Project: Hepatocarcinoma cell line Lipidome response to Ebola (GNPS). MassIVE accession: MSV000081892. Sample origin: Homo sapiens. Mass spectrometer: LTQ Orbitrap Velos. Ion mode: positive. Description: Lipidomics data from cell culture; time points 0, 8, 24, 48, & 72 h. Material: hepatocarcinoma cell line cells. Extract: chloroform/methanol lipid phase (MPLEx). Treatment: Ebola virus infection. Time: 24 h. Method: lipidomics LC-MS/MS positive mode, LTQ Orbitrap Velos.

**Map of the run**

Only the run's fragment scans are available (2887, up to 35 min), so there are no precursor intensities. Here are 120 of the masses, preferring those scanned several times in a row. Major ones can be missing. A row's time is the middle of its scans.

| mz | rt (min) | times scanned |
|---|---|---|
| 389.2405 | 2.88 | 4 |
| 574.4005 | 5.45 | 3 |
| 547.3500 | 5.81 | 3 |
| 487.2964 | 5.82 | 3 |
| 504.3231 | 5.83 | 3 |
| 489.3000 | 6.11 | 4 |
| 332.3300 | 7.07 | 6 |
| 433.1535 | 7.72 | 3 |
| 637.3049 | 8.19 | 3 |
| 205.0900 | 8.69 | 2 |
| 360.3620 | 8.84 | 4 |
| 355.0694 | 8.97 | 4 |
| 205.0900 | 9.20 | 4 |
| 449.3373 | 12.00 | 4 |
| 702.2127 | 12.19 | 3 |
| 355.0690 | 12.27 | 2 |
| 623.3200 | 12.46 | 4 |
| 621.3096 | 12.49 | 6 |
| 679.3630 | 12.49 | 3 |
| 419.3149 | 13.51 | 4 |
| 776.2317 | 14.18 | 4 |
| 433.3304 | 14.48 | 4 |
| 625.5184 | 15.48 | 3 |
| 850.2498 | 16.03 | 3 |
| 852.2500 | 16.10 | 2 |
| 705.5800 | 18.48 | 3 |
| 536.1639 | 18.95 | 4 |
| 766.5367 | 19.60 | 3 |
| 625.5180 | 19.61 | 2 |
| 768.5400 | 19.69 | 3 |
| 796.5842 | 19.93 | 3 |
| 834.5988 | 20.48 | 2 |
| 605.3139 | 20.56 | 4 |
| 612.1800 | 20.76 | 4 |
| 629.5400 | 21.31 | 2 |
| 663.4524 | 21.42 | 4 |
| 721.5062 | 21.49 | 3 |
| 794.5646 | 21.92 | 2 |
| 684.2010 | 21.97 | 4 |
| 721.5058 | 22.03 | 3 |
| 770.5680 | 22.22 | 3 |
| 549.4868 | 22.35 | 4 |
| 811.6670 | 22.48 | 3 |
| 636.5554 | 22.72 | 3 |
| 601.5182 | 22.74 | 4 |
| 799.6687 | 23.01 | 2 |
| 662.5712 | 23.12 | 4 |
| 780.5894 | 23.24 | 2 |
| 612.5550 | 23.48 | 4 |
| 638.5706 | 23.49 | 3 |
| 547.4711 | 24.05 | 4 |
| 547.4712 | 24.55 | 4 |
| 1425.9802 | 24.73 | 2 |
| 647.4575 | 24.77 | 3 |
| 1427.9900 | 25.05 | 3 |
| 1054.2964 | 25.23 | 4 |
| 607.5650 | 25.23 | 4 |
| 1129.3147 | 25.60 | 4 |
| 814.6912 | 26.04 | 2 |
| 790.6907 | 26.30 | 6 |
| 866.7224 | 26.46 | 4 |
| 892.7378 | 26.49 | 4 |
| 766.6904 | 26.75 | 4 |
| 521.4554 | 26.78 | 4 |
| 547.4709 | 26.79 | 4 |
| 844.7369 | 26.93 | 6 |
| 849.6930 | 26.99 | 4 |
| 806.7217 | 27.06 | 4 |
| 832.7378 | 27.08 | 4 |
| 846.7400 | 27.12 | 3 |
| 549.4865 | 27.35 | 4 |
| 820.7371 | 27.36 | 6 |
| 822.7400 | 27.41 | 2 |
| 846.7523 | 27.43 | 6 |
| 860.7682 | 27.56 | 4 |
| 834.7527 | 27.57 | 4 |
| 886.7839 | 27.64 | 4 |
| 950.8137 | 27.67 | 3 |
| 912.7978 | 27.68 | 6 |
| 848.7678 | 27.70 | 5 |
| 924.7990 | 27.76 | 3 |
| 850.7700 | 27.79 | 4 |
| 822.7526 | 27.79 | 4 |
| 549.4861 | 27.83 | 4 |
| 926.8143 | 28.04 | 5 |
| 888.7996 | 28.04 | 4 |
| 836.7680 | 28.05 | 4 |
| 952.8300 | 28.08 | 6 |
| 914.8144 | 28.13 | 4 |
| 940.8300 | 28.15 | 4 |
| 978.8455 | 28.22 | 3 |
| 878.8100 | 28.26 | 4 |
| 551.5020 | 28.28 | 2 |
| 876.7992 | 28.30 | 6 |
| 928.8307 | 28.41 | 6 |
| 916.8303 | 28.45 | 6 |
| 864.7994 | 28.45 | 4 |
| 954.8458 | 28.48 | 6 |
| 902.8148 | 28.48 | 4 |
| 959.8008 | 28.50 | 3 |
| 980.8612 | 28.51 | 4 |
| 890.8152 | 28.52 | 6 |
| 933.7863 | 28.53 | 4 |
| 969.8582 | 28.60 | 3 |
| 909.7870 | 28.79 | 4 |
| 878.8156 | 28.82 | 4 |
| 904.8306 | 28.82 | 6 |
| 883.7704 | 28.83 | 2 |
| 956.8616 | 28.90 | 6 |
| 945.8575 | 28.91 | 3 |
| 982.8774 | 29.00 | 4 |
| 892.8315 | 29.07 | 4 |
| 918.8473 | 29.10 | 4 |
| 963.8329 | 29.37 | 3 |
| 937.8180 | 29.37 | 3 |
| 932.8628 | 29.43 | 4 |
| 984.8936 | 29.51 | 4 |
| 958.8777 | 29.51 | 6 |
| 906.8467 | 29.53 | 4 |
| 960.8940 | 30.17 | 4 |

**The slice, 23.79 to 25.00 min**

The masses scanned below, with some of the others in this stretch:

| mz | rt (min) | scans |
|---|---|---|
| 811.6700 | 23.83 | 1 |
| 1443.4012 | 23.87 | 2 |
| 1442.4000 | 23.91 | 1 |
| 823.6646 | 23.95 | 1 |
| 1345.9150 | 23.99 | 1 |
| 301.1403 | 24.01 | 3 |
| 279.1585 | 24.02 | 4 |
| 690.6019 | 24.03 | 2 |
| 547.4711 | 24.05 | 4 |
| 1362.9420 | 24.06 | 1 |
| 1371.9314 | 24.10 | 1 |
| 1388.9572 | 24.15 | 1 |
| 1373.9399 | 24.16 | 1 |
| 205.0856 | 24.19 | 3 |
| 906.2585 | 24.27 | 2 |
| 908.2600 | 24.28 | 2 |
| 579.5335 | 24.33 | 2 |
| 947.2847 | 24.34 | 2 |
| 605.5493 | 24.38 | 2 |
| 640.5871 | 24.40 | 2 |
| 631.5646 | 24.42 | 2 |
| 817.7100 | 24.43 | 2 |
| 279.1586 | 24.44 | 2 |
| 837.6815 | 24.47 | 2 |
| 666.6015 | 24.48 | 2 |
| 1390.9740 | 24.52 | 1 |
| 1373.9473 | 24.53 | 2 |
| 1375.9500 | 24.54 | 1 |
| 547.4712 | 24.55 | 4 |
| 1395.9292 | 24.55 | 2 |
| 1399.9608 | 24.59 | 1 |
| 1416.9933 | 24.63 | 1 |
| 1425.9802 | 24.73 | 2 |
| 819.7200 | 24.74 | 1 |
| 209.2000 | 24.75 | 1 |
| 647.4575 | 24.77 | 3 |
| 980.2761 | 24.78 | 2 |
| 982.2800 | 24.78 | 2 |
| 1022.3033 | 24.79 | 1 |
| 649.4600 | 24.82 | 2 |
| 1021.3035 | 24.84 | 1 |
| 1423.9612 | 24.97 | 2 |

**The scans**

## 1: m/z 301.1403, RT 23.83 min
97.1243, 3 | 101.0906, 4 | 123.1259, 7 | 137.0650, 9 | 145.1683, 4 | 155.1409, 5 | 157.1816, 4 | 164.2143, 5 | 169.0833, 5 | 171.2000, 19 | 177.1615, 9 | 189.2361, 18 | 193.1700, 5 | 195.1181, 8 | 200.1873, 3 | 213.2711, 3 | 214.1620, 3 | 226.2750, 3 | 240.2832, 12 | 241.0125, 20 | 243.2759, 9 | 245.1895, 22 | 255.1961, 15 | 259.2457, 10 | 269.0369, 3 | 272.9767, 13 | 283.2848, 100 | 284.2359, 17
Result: Tentative composition C16H22NaO4+. A better scan would help confirm this. Some main peaks are unassigned, so the spectrum may be mixed.

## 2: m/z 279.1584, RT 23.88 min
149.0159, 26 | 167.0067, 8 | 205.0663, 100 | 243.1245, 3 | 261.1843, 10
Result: Composition C16H23O4+; not identified further. A better scan would help confirm this. Some main peaks are unassigned, so the spectrum may be mixed.

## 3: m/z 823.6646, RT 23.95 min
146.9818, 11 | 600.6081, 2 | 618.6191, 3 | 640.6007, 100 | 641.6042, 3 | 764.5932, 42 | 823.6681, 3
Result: Likely formula C46H93N2O6P ([M+Na]+, ion C46H93N2NaO6P+). Class: Sphingolipids.
Assigned peaks:
  146.9818: C2H5NaO4P+
  764.5932: C43H84NNaO6P+
  823.6681: C46H93N2NaO6P+ (precursor)

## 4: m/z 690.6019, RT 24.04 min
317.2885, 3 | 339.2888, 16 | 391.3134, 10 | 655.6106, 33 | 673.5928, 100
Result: Tentative composition C43H80NO5+. Some main peaks are unassigned, so the spectrum may be mixed.

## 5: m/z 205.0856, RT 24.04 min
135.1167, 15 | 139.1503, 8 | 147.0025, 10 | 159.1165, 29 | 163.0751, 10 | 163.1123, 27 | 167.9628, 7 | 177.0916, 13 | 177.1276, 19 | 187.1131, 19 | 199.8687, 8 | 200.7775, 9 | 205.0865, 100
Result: Composition C12H13O3+; not identified further. A better scan would help confirm this.

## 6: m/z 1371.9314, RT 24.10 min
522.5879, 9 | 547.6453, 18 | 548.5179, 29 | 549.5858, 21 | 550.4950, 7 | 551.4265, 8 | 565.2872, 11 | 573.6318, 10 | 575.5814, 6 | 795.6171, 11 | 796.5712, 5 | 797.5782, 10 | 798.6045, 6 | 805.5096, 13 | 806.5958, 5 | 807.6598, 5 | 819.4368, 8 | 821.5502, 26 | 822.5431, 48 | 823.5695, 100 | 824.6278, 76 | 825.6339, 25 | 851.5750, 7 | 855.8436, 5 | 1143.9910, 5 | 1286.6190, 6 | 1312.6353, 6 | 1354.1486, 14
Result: Tentative composition C75H137O17P2+. Another ion of the same compound would help confirm this. Some main peaks are unassigned, so the spectrum may be mixed.

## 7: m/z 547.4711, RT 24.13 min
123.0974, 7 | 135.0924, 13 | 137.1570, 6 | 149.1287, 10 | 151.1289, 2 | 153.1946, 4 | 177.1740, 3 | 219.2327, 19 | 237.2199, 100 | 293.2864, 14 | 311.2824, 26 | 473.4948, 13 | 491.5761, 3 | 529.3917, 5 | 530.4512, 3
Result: Tentative composition C35H63O4+.

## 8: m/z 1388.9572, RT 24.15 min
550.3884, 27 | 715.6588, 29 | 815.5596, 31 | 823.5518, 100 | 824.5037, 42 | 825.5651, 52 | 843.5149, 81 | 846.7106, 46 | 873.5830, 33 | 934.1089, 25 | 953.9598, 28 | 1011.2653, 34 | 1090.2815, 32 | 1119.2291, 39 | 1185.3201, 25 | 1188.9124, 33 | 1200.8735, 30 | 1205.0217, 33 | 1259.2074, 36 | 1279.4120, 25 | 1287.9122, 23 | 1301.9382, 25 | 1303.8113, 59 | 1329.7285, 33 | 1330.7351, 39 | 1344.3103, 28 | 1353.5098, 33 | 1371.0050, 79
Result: Tentative composition C75H140NO17P2+. Another ion of the same compound would help confirm this.

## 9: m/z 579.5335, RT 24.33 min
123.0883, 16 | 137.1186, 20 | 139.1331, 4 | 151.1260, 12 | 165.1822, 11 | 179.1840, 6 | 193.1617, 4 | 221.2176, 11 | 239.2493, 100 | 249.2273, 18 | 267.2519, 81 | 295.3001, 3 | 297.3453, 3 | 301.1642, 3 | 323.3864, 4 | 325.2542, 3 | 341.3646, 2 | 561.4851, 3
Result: Composition C37H71O4+; not identified further. A better scan would help confirm this.

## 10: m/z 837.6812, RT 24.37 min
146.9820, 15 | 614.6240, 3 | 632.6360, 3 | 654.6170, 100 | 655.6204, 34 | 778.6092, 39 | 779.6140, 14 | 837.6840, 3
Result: Likely formula C47H95N2O6P ([M+Na]+, ion C47H95N2NaO6P+). Class: Sphingolipids.
Assigned peaks:
  146.9820: C2H5NaO4P+
  778.6092: C44H86NNaO6P+
  837.6840: C47H95N2NaO6P+ (precursor)

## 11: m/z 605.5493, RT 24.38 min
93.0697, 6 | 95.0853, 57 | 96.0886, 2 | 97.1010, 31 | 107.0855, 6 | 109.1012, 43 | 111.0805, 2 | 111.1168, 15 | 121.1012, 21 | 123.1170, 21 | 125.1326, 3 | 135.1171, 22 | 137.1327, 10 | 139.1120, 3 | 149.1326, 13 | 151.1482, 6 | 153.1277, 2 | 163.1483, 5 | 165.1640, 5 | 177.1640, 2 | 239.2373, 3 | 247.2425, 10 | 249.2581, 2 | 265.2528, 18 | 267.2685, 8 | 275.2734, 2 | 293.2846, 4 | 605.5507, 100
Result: Likely formula C39H74O5 ([M+H-H2O]+, ion C39H73O4+). Class: Glycerolipids.
Assigned peaks:
  93.0697: C7H9+
  95.0853: C7H11+
  97.1010: C7H13+
  107.0855: C8H11+
  109.1012: C8H13+
  111.0805: C7H11O+
  111.1168: C8H15+
  121.1012: C9H13+
  123.1170: C9H15+
  125.1326: C9H17+
  135.1171: C10H15+
  137.1327: C10H17+
  139.1120: C9H15O+
  149.1326: C11H17+
  151.1482: C11H19+
  163.1483: C12H19+
  165.1640: C12H21+
  239.2373: C16H31O+
  247.2425: C18H31+
  249.2581: C18H33+
  265.2528: C18H33O+
  267.2685: C18H35O+
  293.2846: C20H37O+
  605.5507: C39H73O4+ (precursor)

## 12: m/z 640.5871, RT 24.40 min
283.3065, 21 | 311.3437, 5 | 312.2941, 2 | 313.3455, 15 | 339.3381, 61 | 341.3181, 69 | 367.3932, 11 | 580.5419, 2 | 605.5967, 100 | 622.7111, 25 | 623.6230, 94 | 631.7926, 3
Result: Tentative composition C39H78NO5+. Some main peaks are unassigned, so the spectrum may be mixed.

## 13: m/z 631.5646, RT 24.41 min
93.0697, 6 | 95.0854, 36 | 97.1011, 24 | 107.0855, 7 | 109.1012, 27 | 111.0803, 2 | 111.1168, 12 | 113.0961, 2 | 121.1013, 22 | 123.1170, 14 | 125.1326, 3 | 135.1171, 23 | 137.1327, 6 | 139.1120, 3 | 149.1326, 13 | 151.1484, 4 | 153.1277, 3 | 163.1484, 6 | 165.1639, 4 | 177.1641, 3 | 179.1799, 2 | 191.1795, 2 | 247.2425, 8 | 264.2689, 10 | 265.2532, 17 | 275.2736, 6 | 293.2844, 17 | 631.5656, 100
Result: Tentative composition C41H75O4+.
Assigned peaks:
  93.0697: C7H9+
  95.0854: C7H11+
  97.1011: C7H13+
  107.0855: C8H11+
  109.1012: C8H13+
  111.0803: C7H11O+
  111.1168: C8H15+
  113.0961: C7H13O+
  121.1013: C9H13+
  123.1170: C9H15+
  125.1326: C9H17+
  135.1171: C10H15+
  137.1327: C10H17+
  139.1120: C9H15O+
  149.1326: C11H17+
  151.1484: C11H19+
  153.1277: C10H17O+
  163.1484: C12H19+
  165.1639: C12H21+
  177.1641: C13H21+
  179.1799: C13H23+
  191.1795: C14H23+
  247.2425: C18H31+
  265.2532: C18H33O+
  275.2736: C20H35+
  293.2844: C20H37O+
  631.5656: C41H75O4+ (precursor)

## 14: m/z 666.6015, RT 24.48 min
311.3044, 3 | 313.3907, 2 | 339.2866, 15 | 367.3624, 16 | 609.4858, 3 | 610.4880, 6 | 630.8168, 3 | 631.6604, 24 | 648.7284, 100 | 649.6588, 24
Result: Tentative composition C41H80NO5+. Some main peaks are unassigned, so the spectrum may be mixed.

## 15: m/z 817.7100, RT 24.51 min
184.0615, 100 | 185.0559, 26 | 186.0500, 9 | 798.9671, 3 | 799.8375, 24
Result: Tentative composition C47H98N2O6P+. A better scan would help confirm this.

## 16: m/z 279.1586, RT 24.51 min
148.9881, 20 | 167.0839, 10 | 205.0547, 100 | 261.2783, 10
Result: Composition C16H23O4+; not identified further. A better scan would help confirm this. Some main peaks are unassigned, so the spectrum may be mixed.

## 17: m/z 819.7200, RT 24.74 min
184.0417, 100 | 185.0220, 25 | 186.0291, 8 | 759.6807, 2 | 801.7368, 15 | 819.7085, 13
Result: Tentative composition C47H98N2O6P+. The selected precursor is its M+2 isotope peak.

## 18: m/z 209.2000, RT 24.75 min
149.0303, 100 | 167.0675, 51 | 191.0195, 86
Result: Tentative composition C13H25N2+. A better scan would help confirm this. Some main peaks are unassigned, so the spectrum may be mixed.

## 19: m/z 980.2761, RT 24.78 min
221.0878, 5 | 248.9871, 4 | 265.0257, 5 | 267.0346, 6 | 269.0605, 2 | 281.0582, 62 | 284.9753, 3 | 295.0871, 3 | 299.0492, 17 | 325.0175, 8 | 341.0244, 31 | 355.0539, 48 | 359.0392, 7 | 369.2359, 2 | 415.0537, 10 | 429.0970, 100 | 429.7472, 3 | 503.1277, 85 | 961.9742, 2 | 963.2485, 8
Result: Reads as siloxane background ion. A better scan would help confirm this.

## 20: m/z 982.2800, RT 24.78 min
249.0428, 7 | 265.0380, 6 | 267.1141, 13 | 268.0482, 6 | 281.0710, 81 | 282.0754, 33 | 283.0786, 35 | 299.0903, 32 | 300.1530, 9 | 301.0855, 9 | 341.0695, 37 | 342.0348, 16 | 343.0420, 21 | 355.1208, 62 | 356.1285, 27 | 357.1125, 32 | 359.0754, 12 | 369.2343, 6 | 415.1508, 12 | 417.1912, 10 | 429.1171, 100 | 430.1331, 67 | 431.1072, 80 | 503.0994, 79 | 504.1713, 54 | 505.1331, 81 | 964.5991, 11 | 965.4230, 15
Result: Tentative composition C43H52NO25+. A better scan would help confirm this.
Assigned peaks:
  299.0903: C17H15O5+
  301.0855: C20H13O3+
  341.0695: C21H11NO4+•
  355.1208: C23H17NO3+•
  356.1285: C23H18NO3+
  357.1125: C23H17O4+
  359.0754: C18H15O8+
  417.1912: C23H29O7+
  429.1171: C22H21O9+
  430.1331: C18H24NO11+
  504.1713: C21H30NO13+
  505.1331: C24H25O12+

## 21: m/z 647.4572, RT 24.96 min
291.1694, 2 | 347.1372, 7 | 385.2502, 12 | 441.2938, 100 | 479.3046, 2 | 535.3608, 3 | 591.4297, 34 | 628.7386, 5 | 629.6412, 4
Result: Tentative composition C42H64O3P+. A better scan would help confirm this.

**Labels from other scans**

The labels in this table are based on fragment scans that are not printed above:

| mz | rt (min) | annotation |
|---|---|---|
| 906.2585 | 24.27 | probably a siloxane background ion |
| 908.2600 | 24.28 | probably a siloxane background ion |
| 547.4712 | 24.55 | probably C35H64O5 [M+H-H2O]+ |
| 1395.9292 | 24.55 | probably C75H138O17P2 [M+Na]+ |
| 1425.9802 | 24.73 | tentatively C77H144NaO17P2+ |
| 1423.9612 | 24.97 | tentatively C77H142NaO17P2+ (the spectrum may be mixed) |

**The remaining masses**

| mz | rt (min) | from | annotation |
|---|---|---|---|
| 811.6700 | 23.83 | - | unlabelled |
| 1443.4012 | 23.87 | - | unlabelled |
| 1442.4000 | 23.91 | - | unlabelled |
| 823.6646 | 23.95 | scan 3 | probably C46H93N2O6P [M+Na]+ |
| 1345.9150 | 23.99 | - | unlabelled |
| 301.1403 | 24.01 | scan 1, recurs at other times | tentatively C16H22NaO4+ (the spectrum may be mixed) (perhaps background, or a peak's tail) |
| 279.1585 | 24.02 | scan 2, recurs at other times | probably C16H23O4+ (the spectrum may be mixed) (perhaps background, or a peak's tail) |
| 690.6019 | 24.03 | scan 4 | tentatively C43H80NO5+ (the spectrum may be mixed) |
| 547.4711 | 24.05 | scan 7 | tentatively C35H63O4+ |
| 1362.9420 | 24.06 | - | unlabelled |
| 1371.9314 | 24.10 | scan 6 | tentatively C75H137O17P2+ (the spectrum may be mixed) |
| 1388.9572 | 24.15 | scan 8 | tentatively C75H140NO17P2+ |
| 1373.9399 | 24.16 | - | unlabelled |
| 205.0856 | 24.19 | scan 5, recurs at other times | probably C12H13O3+ (perhaps background, or a peak's tail) |
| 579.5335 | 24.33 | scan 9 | probably C37H71O4+ |
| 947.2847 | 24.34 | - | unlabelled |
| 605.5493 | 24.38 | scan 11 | probably C39H74O5 [M+H-H2O]+ |
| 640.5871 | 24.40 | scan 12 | tentatively C39H78NO5+ (the spectrum may be mixed) |
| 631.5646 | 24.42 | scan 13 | tentatively C41H75O4+ |
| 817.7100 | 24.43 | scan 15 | tentatively C47H98N2O6P+ |
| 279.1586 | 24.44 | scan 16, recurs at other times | probably C16H23O4+ (the spectrum may be mixed) (perhaps background, or a peak's tail) |
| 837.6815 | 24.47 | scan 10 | probably C47H95N2O6P [M+Na]+ |
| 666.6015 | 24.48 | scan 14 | tentatively C41H80NO5+ (the spectrum may be mixed) |
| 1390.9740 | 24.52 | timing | probably [M+NH4]+ of the molecule that gives 1395.9292 (C75H138O17P2) |
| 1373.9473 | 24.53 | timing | probably [M+H]+ of the molecule that gives 1395.9292 (C75H138O17P2) |
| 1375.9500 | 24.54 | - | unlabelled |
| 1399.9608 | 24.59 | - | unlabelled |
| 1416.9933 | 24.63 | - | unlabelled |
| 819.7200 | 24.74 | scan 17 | perhaps an isotope peak of C47H98N2O6P+ |
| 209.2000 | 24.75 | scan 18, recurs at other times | tentatively C13H25N2+ (the spectrum may be mixed) (perhaps background, or a peak's tail) |
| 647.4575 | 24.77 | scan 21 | tentatively C42H64O3P+ |
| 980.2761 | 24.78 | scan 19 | probably a siloxane background ion |
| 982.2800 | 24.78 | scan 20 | tentatively C43H52NO25+ |
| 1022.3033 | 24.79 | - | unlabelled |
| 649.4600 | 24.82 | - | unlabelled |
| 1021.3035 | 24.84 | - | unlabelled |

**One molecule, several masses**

- At 24.55 min, 3 masses probably come from one molecule, C75H138O17P2: 1395.9292 [M+Na]+, 1373.9473 [M+H]+ and 1390.9740 [M+NH4]+.